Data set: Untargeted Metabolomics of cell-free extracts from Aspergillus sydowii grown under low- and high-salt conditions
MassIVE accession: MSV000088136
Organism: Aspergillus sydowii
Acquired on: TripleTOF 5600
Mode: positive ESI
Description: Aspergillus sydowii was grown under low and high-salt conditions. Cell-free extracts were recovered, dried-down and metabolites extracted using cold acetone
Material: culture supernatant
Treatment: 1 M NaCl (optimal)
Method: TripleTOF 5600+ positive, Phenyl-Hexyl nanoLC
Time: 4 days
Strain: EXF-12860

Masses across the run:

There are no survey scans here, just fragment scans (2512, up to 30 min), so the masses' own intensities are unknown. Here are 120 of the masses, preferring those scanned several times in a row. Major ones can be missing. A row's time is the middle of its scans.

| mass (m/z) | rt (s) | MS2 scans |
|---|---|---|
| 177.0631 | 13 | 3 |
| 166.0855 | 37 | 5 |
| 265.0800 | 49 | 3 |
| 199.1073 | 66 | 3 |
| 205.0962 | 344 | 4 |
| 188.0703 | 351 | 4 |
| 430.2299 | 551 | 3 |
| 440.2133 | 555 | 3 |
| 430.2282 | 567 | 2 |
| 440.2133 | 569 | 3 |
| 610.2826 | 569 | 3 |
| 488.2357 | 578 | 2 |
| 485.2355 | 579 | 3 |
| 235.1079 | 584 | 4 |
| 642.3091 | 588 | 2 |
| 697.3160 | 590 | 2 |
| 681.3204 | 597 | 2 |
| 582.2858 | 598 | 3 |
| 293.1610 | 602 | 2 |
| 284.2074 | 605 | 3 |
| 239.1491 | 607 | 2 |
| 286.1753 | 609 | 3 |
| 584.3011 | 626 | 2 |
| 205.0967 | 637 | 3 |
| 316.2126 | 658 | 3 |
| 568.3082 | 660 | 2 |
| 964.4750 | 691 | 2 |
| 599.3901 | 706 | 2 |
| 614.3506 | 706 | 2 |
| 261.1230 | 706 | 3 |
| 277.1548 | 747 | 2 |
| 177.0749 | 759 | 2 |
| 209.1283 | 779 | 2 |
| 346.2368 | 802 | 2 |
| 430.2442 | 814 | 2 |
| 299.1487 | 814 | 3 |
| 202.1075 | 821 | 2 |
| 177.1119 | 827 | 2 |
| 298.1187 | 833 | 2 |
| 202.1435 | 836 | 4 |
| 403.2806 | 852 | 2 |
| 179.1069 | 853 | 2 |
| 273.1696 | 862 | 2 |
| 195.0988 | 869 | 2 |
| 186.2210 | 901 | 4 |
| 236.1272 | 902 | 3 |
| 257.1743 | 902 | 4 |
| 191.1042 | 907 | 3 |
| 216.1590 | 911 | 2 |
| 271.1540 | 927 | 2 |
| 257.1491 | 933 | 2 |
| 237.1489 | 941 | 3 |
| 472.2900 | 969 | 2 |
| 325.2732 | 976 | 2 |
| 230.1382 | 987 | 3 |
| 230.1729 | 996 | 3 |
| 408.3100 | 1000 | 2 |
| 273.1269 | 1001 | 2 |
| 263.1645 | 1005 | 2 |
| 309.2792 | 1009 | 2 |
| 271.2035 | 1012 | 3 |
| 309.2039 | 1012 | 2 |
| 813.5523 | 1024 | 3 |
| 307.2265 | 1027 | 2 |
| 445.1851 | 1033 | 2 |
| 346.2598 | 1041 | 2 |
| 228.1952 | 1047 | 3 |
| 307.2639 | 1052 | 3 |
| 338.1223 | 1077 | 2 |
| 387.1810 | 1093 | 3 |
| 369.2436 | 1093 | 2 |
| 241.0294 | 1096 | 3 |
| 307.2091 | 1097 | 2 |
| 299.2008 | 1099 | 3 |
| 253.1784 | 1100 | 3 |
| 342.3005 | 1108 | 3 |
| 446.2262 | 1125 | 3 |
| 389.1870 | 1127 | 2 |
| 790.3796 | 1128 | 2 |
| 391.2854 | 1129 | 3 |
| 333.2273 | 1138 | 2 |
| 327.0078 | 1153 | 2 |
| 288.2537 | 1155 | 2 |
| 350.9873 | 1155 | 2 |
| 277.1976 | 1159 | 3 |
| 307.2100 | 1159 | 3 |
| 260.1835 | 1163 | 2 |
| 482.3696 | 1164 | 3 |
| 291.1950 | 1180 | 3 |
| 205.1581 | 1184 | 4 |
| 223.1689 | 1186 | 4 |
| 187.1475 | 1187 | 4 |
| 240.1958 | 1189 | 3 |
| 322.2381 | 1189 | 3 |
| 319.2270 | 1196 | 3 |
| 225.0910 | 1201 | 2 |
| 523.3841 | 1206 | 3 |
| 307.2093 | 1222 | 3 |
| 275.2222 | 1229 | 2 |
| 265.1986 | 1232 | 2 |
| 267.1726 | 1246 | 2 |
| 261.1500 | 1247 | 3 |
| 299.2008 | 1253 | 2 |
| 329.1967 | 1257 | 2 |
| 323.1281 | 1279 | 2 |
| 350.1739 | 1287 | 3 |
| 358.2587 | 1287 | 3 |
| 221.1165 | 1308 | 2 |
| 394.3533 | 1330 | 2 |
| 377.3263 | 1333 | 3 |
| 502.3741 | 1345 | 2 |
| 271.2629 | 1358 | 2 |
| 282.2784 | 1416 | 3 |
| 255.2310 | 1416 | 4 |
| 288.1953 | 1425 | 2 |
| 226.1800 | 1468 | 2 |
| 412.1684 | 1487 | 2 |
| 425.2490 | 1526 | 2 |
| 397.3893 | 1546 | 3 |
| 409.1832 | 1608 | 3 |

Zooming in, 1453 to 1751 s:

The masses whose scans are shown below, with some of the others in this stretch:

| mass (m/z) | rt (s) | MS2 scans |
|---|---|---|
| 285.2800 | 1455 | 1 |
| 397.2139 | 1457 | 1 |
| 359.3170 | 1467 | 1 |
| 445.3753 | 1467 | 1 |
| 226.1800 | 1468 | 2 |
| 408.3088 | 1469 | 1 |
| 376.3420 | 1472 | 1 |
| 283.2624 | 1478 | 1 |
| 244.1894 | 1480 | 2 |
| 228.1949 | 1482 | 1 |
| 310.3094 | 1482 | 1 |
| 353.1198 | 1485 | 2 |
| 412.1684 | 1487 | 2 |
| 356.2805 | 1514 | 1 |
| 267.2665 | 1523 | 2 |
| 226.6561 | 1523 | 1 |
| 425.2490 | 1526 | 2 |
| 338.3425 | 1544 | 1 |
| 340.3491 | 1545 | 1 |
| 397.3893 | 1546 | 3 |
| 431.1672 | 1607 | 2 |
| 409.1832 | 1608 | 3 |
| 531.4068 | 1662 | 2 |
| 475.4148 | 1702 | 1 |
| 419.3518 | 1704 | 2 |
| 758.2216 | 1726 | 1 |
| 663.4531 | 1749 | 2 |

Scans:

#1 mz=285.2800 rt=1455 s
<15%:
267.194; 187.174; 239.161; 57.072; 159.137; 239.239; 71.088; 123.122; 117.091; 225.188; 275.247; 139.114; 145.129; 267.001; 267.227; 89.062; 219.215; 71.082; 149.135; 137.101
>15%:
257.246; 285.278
[M+H]+ of C18H36O2; a weak lead is ethyl hexadecanoate, CCCCCCCCCCCCCCCC(=O)OCC or something close to it.
Peak formulas, by exact mass: 285.278 = C18H37O2+ precursor; 257.246 = C16H33O2+ (loss of C2H4); 239.239 = C16H31O+ (loss of C2H6O); 159.137 = C9H19O2+; 117.091 = C6H13O2+; 57.072 = C4H9+
Structure candidates for C18H36O2 [M+H]+, most likely first: 0.26 ethyl hexadecanoate, CCCCCCCCCCCCCCCC(=O)OCC; 0.04 Butyl myristate, CCCCCCCCCCCCCC(=O)OCCCC; 0.70 something else

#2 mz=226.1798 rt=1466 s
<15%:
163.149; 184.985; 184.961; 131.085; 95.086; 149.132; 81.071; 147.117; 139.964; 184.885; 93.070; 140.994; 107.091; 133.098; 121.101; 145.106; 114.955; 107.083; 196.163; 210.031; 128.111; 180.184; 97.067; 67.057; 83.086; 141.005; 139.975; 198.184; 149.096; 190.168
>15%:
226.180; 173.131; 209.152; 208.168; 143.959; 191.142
Ion C13H24NO2+, likely [M+H]+ of C13H23NO2; structure open.
Peak formulas, by exact mass: 226.180 = C13H24NO2+ precursor; 209.152 = C13H21O2+ (loss of NH3); 208.168 = C13H22NO+ (loss of H2O); 191.142 = C13H19O+ (loss of H2O + NH3); 163.149 = C12H19+ (loss of CH5NO2); 149.132 = C11H17+ (loss of C2H7NO2); 147.117 = C11H15+; 131.085 = C10H11+; 121.101 = C9H13+; 95.086 = C7H11+; 93.070 = C7H9+; 81.071 = C6H9+

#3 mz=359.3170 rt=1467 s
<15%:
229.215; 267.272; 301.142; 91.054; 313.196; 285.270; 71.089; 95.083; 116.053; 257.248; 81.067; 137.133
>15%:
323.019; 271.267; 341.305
The ion is C21H43O4+. A better scan would help confirm this. Some main peaks are unassigned, so the spectrum may be mixed.

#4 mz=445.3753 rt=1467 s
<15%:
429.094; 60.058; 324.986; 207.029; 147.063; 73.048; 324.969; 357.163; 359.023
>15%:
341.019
Likely siloxane background ion.

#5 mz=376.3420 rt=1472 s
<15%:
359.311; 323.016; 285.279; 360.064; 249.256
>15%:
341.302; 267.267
Ion formula probably C21H46NO4+. Another ion of the same compound would help confirm this.

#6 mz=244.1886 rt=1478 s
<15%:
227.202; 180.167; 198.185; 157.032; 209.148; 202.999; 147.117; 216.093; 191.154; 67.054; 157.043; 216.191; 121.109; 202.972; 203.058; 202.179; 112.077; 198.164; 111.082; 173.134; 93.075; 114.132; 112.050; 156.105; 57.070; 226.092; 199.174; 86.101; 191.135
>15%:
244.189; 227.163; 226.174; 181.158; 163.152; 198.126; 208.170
Ion formula probably C13H26NO3+. A better scan would help confirm this.
Peak formulas, by exact mass: 244.189 = C13H26NO3+ precursor; 227.163 = C13H23O3+ (loss of NH3); 208.170 = C13H22NO+ (loss of 2 H2O); 202.179 = C11H24NO2+ (loss of C2H2O); 198.185 = C12H24NO+ (loss of CH2O2); 181.158 = C12H21O+ (loss of CH5NO2); 173.134 = C13H17+; 147.117 = C11H15+; 112.077 = C6H10NO+; 111.082 = C7H11O+; 67.054 = C5H7+; 57.070 = C4H9+
Structure candidates for C13H25NO3 [M+H]+, most likely first: 0.11 N-Undecanoylglycine, CCCCCCCCCCC(=O)NCC(=O)O; 0.89 something else

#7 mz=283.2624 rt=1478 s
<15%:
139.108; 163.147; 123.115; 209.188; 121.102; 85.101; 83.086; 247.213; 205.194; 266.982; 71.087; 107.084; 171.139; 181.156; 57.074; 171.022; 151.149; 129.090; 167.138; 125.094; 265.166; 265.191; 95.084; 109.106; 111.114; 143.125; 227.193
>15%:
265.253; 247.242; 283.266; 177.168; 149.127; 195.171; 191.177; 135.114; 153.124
The ion is C18H35O2+. A better scan would help confirm this.
Peak formulas, by exact mass: 283.266 = C18H35O2+ precursor; 265.253 = C18H33O+ (loss of H2O); 247.242 = C18H31+ (loss of 2 H2O); 205.194 = C15H25+; 171.139 = C10H19O2+; 151.149 = C11H19+; 129.090 = C7H13O2+; 121.102 = C9H13+; 107.084 = C8H11+; 85.101 = C6H13+; 83.086 = C6H11+; 71.087 = C5H11+

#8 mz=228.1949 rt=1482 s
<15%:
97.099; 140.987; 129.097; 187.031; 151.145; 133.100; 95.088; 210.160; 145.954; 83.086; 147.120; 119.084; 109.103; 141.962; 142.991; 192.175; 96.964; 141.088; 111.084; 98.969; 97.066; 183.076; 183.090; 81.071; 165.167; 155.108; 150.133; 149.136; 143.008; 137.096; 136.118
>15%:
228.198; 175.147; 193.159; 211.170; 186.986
The ion is C13H26NO2+.
Peak formulas, by exact mass: 228.198 = C13H26NO2+ precursor; 211.170 = C13H23O2+ (loss of NH3); 193.159 = C13H21O+ (loss of H2O + NH3); 192.175 = C13H22N+ (loss of 2 H2O); 175.147 = C13H19+ (loss of 2 H2O + NH3); 155.108 = C9H15O2+ (loss of C4H11N); 133.100 = C10H13+; 119.084 = C9H11+; 109.103 = C8H13+; 97.066 = C6H9O+; 83.086 = C6H11+; 81.071 = C6H9+

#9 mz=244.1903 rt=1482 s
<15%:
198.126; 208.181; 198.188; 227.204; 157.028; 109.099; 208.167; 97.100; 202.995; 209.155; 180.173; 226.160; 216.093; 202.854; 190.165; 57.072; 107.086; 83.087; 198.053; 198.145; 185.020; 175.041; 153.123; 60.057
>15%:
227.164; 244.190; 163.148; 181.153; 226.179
The ion is C13H26NO3+. Another ion of the same compound would help confirm this.
Peak formulas, by exact mass: 244.190 = C13H26NO3+ precursor; 227.164 = C13H23O3+ (loss of NH3); 226.179 = C13H24NO2+ (loss of H2O); 209.155 = C13H21O2+ (loss of H2O + NH3); 198.188 = C12H24NO+ (loss of CH2O2); 163.148 = C12H19+; 97.100 = C7H13+

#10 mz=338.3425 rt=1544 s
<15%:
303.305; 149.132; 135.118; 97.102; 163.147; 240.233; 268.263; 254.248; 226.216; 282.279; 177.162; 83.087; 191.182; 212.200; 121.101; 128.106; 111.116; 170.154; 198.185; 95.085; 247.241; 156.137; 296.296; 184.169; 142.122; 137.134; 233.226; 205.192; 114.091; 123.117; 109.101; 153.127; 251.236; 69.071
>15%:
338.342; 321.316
The ion is C22H44NO+.
Peak formulas, by exact mass: 338.342 = C22H44NO+ precursor; 321.316 = C22H41O+ (loss of NH3); 303.305 = C22H39+ (loss of H2O + NH3); 282.279 = C18H36NO+ (loss of C4H8); 268.263 = C17H34NO+ (loss of C5H10); 254.248 = C16H32NO+ (loss of C6H12); 240.233 = C15H30NO+ (loss of C7H14); 226.216 = C14H28NO+; 212.200 = C13H26NO+; 198.185 = C12H24NO+; 170.154 = C10H20NO+; 163.147 = C12H19+; 149.132 = C11H17+; 135.118 = C10H15+; 128.106 = C7H14NO+; 121.101 = C9H13+; 111.116 = C8H15+; 97.102 = C7H13+; 95.085 = C7H11+; 83.087 = C6H11+

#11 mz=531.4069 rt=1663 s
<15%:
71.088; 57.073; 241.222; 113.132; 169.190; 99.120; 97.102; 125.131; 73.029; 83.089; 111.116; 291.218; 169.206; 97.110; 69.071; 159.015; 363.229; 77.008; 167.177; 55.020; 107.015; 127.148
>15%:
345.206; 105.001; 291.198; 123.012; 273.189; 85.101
Level 3: C30H58O5S | [M+H]+ | CCCCCCCCCCCCOC(=O)CCSCCC(=O)OCCCCCCC(O)CCCCC or isomer Branching and double-bond position are not determined by this spectrum.
Peak formulas, by exact mass: 345.206 = C18H33O4S+; 273.189 = C15H29O2S+; 127.148 = C9H19+; 125.131 = C9H17+; 123.012 = C3H7O3S+; 113.132 = C8H17+; 111.116 = C8H15+; 105.001 = C3H5O2S+; 97.102 = C7H13+; 85.101 = C6H13+; 73.029 = C3H5O2+

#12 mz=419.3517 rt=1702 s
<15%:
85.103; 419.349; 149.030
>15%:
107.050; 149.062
Ion C27H47O3+, likely [M+H]+ of C27H46O3; structure open.
Peak formulas, by exact mass: 419.349 = C27H47O3+ precursor; 107.050 = C7H7O+; 85.103 = C6H13+
Structure candidates for C27H46O3 [M+H]+, most likely first: 0.60 octadecyl 3-(4-hydroxyphenyl)propanoate, CCCCCCCCCCCCCCCCCCOC(=O)CCc1ccc(O)cc1; 0.40 something else

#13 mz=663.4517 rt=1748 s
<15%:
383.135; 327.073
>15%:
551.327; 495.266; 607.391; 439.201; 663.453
C42H63O4P, seen as [M+H]+. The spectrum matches Tris(2,4-di-tert-butylphenyl)phosphate, CC(C)(C)c1ccc(OP(=O)(Oc2ccc(C(C)(C)C)cc2C(C)(C)C)Oc2ccc(C(C)(C)C)cc2C(C)(C)C)c(C(C)(C)C)c1 (MSI level 2).
Peak formulas, by exact mass: 663.453 = C42H64O4P+ precursor; 607.391 = C38H56O4P+ (loss of C4H8); 551.327 = C34H48O4P+; 495.266 = C30H40O4P+; 439.201 = C26H32O4P+

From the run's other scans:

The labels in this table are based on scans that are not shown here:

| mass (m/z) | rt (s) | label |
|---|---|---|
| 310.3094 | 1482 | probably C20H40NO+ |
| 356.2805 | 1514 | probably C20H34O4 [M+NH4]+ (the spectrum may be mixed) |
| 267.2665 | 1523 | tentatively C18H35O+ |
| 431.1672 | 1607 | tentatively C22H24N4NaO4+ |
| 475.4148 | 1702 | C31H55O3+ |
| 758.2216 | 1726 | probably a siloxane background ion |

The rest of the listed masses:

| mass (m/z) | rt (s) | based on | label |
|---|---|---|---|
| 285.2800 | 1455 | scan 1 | tentatively ethyl hexadecanoate or an isomer, C18H36O2 [M+H]+ |
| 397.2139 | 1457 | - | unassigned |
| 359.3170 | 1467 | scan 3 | probably C21H43O4+ (the spectrum may be mixed) |
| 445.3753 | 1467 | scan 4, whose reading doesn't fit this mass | unassigned |
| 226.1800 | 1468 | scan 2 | probably C13H23NO2 [M+H]+ |
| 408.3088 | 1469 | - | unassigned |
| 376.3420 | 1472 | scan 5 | tentatively C21H46NO4+ |
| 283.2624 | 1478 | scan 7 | probably C18H35O2+ |
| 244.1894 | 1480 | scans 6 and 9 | tentatively C13H26NO3+ |
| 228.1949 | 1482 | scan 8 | C13H26NO2+ |
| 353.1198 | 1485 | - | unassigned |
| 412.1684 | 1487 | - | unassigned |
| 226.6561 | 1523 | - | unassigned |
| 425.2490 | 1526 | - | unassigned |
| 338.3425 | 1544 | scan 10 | C22H44NO+ |
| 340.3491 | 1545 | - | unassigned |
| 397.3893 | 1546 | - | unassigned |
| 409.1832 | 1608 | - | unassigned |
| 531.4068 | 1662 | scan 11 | tentatively CCCCCCCCCCCCOC(=O)CCSCCC(=O)OCCCCCCC(O)CCCCC or an isomer, C30H58O5S [M+H]+, usually a lab contaminant |
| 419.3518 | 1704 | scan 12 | probably C27H46O3 [M+H]+ |
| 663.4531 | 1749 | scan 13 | putatively Tris(2,4-di-tert-butylphenyl)phosphate, C42H63O4P [M+H]+, usually a lab contaminant |